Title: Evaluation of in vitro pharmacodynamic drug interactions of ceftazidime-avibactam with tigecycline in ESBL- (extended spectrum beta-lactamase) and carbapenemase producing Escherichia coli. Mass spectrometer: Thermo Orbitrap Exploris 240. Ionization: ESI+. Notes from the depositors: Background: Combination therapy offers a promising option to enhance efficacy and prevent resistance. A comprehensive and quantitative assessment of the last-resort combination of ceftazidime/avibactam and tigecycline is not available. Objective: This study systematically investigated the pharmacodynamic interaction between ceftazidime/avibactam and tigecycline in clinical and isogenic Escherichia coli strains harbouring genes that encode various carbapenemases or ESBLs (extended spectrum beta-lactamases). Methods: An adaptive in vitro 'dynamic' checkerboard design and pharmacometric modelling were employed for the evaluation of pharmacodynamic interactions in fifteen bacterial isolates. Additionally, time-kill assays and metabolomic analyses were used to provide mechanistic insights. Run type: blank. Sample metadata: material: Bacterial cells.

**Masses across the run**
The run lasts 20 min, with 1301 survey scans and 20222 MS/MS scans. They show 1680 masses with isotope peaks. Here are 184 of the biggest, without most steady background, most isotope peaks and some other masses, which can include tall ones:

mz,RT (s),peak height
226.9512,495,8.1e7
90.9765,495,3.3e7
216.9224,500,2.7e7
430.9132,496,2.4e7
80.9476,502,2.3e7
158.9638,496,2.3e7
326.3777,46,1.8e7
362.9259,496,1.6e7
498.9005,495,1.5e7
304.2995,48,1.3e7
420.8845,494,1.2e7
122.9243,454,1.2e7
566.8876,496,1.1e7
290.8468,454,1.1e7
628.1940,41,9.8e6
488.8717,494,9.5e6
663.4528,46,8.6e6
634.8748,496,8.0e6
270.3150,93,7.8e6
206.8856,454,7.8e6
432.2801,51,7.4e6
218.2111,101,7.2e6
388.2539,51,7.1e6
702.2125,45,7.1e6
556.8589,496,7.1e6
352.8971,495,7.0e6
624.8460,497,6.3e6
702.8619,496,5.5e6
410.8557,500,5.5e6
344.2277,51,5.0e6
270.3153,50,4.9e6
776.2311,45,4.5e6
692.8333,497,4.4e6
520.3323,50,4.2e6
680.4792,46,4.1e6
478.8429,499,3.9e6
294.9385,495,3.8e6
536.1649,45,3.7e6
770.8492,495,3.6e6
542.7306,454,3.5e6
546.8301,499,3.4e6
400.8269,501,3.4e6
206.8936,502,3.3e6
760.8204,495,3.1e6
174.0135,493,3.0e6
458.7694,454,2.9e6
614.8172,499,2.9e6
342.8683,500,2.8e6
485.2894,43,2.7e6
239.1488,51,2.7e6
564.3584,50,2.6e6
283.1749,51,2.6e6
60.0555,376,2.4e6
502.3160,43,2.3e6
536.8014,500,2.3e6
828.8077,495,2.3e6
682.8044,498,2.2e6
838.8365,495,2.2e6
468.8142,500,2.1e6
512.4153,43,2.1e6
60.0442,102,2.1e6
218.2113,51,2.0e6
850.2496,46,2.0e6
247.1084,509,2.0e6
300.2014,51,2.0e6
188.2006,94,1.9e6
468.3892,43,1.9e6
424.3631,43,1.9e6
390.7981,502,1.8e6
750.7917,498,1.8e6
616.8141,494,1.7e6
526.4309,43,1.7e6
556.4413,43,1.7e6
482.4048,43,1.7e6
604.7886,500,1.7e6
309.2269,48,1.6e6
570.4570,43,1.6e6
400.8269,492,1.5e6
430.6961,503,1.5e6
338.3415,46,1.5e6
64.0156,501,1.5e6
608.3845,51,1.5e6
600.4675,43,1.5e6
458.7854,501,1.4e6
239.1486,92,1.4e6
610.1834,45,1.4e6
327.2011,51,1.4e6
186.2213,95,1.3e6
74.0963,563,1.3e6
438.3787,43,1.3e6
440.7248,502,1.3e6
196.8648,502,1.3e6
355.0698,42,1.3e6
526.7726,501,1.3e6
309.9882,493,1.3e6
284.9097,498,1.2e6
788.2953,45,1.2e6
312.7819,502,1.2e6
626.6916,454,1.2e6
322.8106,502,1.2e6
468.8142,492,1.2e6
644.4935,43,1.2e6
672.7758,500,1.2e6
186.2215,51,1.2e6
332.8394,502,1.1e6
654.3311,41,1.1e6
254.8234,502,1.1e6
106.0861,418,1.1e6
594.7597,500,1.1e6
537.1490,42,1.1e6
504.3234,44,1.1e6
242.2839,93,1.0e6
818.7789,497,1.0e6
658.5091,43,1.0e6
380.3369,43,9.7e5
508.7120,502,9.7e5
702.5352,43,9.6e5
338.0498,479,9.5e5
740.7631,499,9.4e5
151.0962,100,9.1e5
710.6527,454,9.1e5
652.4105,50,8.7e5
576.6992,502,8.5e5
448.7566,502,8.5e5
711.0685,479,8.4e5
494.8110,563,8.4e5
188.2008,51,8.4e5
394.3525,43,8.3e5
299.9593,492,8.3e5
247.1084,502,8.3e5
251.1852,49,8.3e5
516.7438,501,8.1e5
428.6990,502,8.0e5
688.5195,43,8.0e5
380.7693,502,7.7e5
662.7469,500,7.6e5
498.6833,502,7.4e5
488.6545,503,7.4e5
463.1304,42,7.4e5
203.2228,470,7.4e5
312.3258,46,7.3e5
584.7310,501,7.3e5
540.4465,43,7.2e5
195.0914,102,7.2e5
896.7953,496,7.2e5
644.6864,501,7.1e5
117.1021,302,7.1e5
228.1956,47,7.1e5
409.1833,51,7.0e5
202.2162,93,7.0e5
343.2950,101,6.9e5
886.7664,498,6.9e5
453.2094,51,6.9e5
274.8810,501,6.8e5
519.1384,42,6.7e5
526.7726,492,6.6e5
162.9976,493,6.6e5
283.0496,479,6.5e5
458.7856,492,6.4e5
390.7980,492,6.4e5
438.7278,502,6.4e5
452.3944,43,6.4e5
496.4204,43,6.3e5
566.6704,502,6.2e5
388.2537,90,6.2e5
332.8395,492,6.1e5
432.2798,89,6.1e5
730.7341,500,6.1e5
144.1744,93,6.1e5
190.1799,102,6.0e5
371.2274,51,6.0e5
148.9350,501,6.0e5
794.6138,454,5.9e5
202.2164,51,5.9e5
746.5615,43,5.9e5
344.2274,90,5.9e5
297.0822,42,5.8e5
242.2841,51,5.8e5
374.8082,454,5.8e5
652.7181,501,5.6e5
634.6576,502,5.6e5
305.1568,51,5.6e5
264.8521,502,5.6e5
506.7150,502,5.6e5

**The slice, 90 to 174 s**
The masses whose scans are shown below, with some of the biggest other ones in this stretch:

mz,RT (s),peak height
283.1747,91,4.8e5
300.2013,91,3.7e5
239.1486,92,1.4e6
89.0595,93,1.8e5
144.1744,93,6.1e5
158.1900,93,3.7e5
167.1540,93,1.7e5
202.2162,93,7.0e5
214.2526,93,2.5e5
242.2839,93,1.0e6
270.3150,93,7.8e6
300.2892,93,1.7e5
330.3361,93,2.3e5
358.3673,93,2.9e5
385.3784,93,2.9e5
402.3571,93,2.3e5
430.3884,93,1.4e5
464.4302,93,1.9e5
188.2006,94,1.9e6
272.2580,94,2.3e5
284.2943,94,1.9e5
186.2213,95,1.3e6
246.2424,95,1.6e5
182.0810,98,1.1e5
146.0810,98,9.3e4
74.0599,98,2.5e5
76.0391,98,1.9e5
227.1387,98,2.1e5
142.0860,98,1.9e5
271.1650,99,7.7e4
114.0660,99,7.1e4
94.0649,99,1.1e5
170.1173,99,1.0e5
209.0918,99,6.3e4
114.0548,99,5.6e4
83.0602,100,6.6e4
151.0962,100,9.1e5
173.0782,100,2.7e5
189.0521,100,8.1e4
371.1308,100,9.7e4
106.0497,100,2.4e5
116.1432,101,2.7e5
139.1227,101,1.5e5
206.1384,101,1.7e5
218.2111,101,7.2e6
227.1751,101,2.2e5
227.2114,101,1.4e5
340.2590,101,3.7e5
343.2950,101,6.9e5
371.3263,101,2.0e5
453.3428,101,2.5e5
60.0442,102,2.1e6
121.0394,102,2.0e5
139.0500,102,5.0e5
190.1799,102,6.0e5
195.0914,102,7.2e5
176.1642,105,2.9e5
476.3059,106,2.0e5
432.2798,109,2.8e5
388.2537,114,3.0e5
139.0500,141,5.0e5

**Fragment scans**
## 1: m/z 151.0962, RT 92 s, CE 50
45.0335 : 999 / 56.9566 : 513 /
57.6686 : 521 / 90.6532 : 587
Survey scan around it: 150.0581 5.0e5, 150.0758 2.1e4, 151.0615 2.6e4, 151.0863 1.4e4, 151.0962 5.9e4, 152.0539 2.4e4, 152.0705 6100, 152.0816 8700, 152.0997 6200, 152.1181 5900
Ion formula C6H15O4+; adduct and structure open. Much of the strong signal is not assigned to this ion.

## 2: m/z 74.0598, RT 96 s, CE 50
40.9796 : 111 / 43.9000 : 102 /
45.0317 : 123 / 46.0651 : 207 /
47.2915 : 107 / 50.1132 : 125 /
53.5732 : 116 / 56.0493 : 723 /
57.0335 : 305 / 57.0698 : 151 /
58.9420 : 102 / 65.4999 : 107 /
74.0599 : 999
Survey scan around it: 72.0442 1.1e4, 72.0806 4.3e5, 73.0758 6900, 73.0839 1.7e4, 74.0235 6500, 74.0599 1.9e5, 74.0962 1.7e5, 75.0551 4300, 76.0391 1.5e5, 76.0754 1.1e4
Likely formula C3H7NO ([M+H]+, ion C3H8NO+).
Annotated peaks:
- 46.0651 = C2H8N+ (CO lost)
- 56.0493 = C3H6N+ (H2O lost)
- 57.0335 = C3H5O+ (NH3 lost)
- 74.0599 = precursor
Candidates for C3H7NO [M+H]+, with the chance of each:
- Aminoacetone, CC(=O)CN (39%)
- Propanamide, CCC(N)=O (9%)
- 2-aminoprop-2-en-1-ol, C=C(N)CO (3%)
- none of these (49%)

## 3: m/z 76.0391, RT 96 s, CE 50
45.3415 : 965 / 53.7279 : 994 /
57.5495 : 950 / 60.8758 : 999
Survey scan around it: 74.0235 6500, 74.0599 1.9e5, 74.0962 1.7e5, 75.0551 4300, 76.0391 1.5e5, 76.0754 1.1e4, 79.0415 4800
Ion formula probably C2H6NO2+. A better scan would help confirm this. Much of the strong signal is not assigned to this ion.

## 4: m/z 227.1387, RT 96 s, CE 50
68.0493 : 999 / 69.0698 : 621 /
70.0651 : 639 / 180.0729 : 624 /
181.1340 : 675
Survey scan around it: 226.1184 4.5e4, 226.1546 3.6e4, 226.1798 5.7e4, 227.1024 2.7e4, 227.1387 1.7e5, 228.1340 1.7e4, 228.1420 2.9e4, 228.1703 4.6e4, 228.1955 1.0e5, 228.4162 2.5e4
Likely formula C11H18N2O3 ([M+H]+, ion C11H19N2O3+). Likely class: Carboxylic acids and derivatives.
Annotated peaks:
- 68.0493 = C4H6N+
- 69.0698 = C5H9+
- 70.0651 = C4H8N+
- 181.1340 = C10H17N2O+ (CH2O2 lost)

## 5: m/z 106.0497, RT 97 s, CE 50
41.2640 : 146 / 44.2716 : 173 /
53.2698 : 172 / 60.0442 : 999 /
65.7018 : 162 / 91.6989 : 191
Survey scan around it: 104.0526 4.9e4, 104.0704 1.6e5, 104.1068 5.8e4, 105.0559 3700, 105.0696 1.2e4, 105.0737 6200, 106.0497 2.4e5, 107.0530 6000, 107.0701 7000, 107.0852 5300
Likely SERINE, NC(CO)C(=O)O (C3H7NO3, [M+H]+). Likely class: Carboxylic acids and derivatives. A better scan would help confirm this.
Annotated peaks:
- 60.0442 = C2H6NO+ (CH2O2 lost)
Candidates for C3H7NO3 [M+H]+, with the chance of each:
- SERINE, NC(CO)C(=O)O (79%)
- none of these (21%)

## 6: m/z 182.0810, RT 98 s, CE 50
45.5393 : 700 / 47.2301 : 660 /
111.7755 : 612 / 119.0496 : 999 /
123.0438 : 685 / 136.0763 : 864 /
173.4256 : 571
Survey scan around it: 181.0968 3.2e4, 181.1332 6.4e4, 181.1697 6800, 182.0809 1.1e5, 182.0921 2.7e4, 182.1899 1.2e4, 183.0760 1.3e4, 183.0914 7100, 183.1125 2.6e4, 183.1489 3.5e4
Likely formula C9H11NO3 ([M+H]+, ion C9H12NO3+).
Annotated peaks:
- 119.0496 = C8H7O+ (CH5NO2 lost)
- 123.0438 = C7H7O2+ (C2H5NO lost)
- 136.0763 = C8H10NO+ (CH2O2 lost)
Candidates for C9H11NO3 [M+H]+, with the chance of each:
- Tyrosine, NC(Cc1ccc(O)cc1)C(=O)O (32%)
- o-Tyrosine, NC(Cc1ccccc1O)C(=O)O (9%)
- 3-Hydroxyphenylalanine, NC(Cc1cccc(O)c1)C(=O)O (7%)
- none of these (52%)

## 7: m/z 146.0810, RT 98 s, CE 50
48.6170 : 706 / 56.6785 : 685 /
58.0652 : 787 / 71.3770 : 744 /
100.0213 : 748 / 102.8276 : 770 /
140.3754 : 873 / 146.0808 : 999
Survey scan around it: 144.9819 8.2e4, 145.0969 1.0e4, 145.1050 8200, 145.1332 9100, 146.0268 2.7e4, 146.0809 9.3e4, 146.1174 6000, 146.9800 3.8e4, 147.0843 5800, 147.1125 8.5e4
Ion formula probably C6H12NO3+. A better scan would help confirm this. Much of the strong signal is not assigned to this ion.

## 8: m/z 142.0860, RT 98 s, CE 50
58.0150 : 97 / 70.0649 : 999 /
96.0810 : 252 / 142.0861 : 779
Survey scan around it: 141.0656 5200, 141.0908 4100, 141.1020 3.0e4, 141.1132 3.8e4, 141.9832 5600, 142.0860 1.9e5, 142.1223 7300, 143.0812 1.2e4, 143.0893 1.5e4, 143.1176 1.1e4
Ion formula C7H12NO2+; adduct and structure open.
Annotated peaks:
- 70.0649 = C4H8N+ (C3H4O2 lost)
- 96.0810 = C6H10N+ (CH2O2 lost)
- 142.0861 = precursor

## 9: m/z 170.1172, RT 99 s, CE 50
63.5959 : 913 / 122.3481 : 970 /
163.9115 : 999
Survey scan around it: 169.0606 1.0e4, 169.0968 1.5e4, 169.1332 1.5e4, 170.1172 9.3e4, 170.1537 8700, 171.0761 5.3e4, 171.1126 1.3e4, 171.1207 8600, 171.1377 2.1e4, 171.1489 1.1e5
Ion formula C9H16NO2+; adduct and structure open. A better scan would help confirm this. Much of the strong signal is not assigned to this ion.

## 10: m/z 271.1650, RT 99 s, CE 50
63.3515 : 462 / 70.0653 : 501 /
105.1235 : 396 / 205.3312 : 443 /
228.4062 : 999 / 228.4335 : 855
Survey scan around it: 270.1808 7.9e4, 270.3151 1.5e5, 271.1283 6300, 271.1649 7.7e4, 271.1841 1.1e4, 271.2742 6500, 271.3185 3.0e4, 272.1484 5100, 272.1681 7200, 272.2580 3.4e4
Ion formula C13H23N2O4+; adduct and structure open. A better scan would help confirm this. Much of the strong signal is not assigned to this ion.

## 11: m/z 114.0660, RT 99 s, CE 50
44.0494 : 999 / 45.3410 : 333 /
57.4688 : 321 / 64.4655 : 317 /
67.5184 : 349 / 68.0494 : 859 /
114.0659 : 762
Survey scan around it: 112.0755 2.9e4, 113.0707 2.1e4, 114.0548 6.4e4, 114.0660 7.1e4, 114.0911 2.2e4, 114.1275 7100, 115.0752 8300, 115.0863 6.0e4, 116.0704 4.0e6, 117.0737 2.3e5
Likely formula C4H7N3O ([M+H]+, ion C4H8N3O+). The spectrum may be mixed.

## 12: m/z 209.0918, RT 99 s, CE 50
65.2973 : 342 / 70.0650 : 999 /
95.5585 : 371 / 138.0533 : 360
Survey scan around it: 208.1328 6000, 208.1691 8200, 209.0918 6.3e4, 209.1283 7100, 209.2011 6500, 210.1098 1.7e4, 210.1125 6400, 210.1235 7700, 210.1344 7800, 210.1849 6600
Ion formula C10H13N2O3+; adduct and structure open. A better scan would help confirm this. Much of the strong signal is not assigned to this ion.

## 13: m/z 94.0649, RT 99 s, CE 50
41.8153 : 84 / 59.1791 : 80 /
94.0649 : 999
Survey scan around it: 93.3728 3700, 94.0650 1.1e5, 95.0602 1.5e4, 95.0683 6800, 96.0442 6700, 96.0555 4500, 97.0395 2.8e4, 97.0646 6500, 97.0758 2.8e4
Ion formula probably C6H8N+. May be an in-source fragment.

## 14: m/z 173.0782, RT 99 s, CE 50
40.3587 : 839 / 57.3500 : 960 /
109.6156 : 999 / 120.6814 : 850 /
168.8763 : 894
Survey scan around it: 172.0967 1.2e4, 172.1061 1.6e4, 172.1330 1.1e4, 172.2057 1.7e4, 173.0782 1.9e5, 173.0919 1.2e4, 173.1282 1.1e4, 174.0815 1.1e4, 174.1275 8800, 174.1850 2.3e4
Elutes with scan 1, and together they fit one molecule, C6H14O4, as [M+H]+ there and [M+Na]+ here. The ion is then C6H14NaO4+.

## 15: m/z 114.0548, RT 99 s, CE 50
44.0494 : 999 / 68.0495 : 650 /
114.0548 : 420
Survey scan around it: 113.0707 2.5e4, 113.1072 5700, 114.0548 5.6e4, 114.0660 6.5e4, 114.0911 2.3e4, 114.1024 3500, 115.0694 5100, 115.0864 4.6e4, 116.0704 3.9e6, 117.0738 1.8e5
Likely formula C5H7NO2 ([M+H]+, ion C5H8NO2+). Likely class: Carboxylic acids and derivatives. The spectrum may be mixed.
Annotated peaks:
- 44.0494 = C2H6N+ (C3H2O2 lost)
- 68.0495 = C4H6N+ (CH2O2 lost)
- 114.0548 = precursor
Candidates for C5H7NO2 [M+H]+, with the chance of each:
- 1-Pyrroline-5-carboxylic acid, O=C(O)C1CCC=N1 (11%)
- Propargylglycine, C#CCC(N)C(=O)O (5%)
- Acetic acid, 2-(prop-2-ynylamino)-, C#CCNCC(=O)O (5%)
- none of these (79%)

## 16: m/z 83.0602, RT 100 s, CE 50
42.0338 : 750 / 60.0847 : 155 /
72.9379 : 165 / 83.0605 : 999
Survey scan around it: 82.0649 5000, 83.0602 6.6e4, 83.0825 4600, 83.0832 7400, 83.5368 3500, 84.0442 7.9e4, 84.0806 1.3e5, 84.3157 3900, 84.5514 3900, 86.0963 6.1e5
Ion formula C4H7N2+; adduct and structure open.
Annotated peaks:
- 42.0338 = C2H4N+ (C2H3N lost)
- 83.0605 = precursor

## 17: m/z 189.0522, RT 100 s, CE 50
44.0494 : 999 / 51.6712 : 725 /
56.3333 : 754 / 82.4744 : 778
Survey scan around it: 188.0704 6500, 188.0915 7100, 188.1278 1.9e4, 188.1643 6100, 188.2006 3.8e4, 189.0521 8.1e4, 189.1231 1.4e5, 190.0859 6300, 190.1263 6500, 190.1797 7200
Comes out with scan 1, and together they fit one molecule, C6H14O4, as [M+H]+ there and [M+K]+ here. So this ion is probably C6H14KO4+.

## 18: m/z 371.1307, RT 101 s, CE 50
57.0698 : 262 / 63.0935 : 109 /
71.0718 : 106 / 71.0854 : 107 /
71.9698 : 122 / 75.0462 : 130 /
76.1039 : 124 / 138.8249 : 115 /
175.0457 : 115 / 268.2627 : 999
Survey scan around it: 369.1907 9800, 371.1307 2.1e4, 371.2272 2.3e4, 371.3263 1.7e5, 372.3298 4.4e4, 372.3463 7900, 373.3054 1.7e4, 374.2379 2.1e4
No confident formula. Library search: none. The spectrum may be mixed.

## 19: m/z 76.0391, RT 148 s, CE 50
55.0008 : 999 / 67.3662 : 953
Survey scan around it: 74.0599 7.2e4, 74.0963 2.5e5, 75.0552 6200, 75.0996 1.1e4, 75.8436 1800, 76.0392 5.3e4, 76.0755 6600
Ion formula probably C2H6NO2+. A better scan would help confirm this. Much of the strong signal is not assigned to this ion.

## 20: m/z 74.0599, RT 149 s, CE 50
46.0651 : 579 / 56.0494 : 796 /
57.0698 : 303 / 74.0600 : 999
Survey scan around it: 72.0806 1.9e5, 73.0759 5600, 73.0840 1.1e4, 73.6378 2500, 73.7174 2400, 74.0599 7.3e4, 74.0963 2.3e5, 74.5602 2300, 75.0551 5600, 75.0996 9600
Likely formula C3H7NO ([M+H]+, ion C3H8NO+). The spectrum may be mixed.
Annotated peaks:
- 46.0651 = C2H8N+ (CO lost)
- 56.0494 = C3H6N+ (H2O lost)
- 74.0600 = precursor
Candidates for C3H7NO [M+H]+, with the chance of each:
- Acetone oxime, CC(C)=NO (25%)
- 2-aminoprop-2-en-1-ol, C=C(N)CO (6%)
- 1-methylaziridin-2-ol, CN1CC1O (4%)
- none of these (65%)

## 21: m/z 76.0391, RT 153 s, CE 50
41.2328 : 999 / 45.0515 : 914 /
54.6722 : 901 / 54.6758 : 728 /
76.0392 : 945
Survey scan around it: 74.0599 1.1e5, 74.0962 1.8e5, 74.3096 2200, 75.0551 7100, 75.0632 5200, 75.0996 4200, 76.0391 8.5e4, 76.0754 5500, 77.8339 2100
Ion formula probably C2H6NO2+. A better scan would help confirm this. Much of the strong signal is not assigned to this ion.

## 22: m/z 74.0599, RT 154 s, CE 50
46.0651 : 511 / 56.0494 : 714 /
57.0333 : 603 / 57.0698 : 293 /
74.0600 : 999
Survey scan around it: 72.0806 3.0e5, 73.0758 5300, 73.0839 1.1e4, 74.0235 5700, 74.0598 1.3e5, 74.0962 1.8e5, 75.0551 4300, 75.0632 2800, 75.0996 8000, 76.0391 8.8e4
Likely formula C3H7NO ([M+H]+, ion C3H8NO+). The spectrum may be mixed.
Annotated peaks:
- 46.0651 = C2H8N+ (CO lost)
- 56.0494 = C3H6N+ (H2O lost)
- 57.0333 = C3H5O+ (NH3 lost)
- 74.0600 = precursor
Candidates for C3H7NO [M+H]+, with the chance of each:
- Propanamide, CCC(N)=O (25%)
- N-Methylacetamide, CNC(C)=O (11%)
- Acetone oxime, CC(C)=NO (10%)
- 1-iminopropan-2-ol, CC(O)C=N (6%)
- none of these (48%)

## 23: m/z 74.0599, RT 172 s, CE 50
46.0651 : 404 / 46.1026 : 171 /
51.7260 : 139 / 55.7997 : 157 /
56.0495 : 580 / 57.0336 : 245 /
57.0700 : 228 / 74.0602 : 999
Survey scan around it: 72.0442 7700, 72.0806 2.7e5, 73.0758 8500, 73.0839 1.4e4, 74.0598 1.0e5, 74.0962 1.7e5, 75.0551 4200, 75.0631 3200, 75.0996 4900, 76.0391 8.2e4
Likely formula C3H7NO ([M+H]+, ion C3H8NO+). The spectrum may be mixed.
Annotated peaks:
- 46.0651 = C2H8N+ (CO lost)
- 56.0495 = C3H6N+ (H2O lost)
- 57.0336 = C3H5O+ (NH3 lost)
- 74.0602 = precursor
Candidates for C3H7NO [M+H]+, with the chance of each:
- Propanamide, CCC(N)=O (25%)
- Aminoacetone, CC(=O)CN (9%)
- N-Methylacetamide, CNC(C)=O (7%)
- none of these (59%)

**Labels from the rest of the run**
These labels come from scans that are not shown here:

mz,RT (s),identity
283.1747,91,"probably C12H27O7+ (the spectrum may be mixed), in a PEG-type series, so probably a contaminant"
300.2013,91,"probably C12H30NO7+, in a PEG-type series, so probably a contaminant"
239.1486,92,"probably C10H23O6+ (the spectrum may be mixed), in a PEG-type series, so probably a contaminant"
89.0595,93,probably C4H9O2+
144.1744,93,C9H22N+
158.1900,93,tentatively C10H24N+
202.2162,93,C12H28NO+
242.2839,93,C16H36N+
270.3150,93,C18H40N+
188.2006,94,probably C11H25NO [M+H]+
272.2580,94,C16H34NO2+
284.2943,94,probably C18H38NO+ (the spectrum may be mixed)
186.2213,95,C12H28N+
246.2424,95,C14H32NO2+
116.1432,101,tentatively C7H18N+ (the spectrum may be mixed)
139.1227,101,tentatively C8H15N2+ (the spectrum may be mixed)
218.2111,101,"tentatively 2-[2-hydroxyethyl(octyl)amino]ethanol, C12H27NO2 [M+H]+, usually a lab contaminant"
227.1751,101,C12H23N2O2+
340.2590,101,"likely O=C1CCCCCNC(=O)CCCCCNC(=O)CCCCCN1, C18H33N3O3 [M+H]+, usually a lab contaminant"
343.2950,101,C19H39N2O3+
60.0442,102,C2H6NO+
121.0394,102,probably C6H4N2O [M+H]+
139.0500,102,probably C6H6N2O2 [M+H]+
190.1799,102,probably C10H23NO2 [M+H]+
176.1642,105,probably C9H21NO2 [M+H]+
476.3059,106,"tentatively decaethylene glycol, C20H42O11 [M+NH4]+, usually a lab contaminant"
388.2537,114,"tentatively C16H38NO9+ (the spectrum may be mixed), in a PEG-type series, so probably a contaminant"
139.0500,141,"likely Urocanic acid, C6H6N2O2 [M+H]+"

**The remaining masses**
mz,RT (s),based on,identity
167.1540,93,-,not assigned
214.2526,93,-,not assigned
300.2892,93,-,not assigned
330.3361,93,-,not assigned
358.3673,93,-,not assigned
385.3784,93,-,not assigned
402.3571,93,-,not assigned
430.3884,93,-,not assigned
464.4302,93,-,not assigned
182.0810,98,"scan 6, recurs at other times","probably C9H11NO3 [M+H]+ (perhaps background, or a peak's tail)"
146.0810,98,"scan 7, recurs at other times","tentatively C6H12NO3+ (the spectrum may be mixed) (perhaps background, or a peak's tail)"
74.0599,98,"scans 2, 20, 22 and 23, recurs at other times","probably C3H7NO [M+H]+ (perhaps background, or a peak's tail)"
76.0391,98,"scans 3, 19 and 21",tentatively C2H6NO2+ (the spectrum may be mixed)
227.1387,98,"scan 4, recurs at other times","probably C11H18N2O3 [M+H]+ (perhaps background, or a peak's tail)"
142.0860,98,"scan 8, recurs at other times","C7H12NO2+ (perhaps background, or a peak's tail)"
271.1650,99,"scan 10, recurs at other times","probably C13H23N2O4+ (the spectrum may be mixed) (perhaps background, or a peak's tail)"
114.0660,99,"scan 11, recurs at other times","probably C4H7N3O [M+H]+ (the spectrum may be mixed) (perhaps background, or a peak's tail)"
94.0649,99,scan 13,tentatively C6H8N+
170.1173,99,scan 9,probably C9H16NO2+ (the spectrum may be mixed)
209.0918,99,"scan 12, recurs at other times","probably C10H13N2O3+ (the spectrum may be mixed) (perhaps background, or a peak's tail)"
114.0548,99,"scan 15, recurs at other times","probably C5H7NO2 [M+H]+ (the spectrum may be mixed) (perhaps background, or a peak's tail)"
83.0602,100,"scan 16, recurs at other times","C4H7N2+ (perhaps background, or a peak's tail)"
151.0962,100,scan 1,"probably C6H15O4+ (the spectrum may be mixed), which with 173.0782 and 189.0521 fits [M+H]+ of C6H14O4"
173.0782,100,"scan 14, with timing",probably [M+Na]+ of the molecule that gives 151.0962 (C6H14O4)
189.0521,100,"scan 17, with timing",probably [M+K]+ of the molecule that gives 151.0962 (C6H14O4)
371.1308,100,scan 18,not assigned
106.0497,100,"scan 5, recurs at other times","likely SERINE, C3H7NO3 [M+H]+ (perhaps background, or a peak's tail)"
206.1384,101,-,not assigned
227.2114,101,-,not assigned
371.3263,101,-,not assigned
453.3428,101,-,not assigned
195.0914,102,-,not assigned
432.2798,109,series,"probably a PEG-type polymer or detergent, one of a series with steps of C2H4O"

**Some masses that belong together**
- At 100 s, 3 masses probably come from one molecule, C6H14O4: 151.0962 [M+H]+, 173.0782 [M+Na]+ and 189.0521 [M+K]+.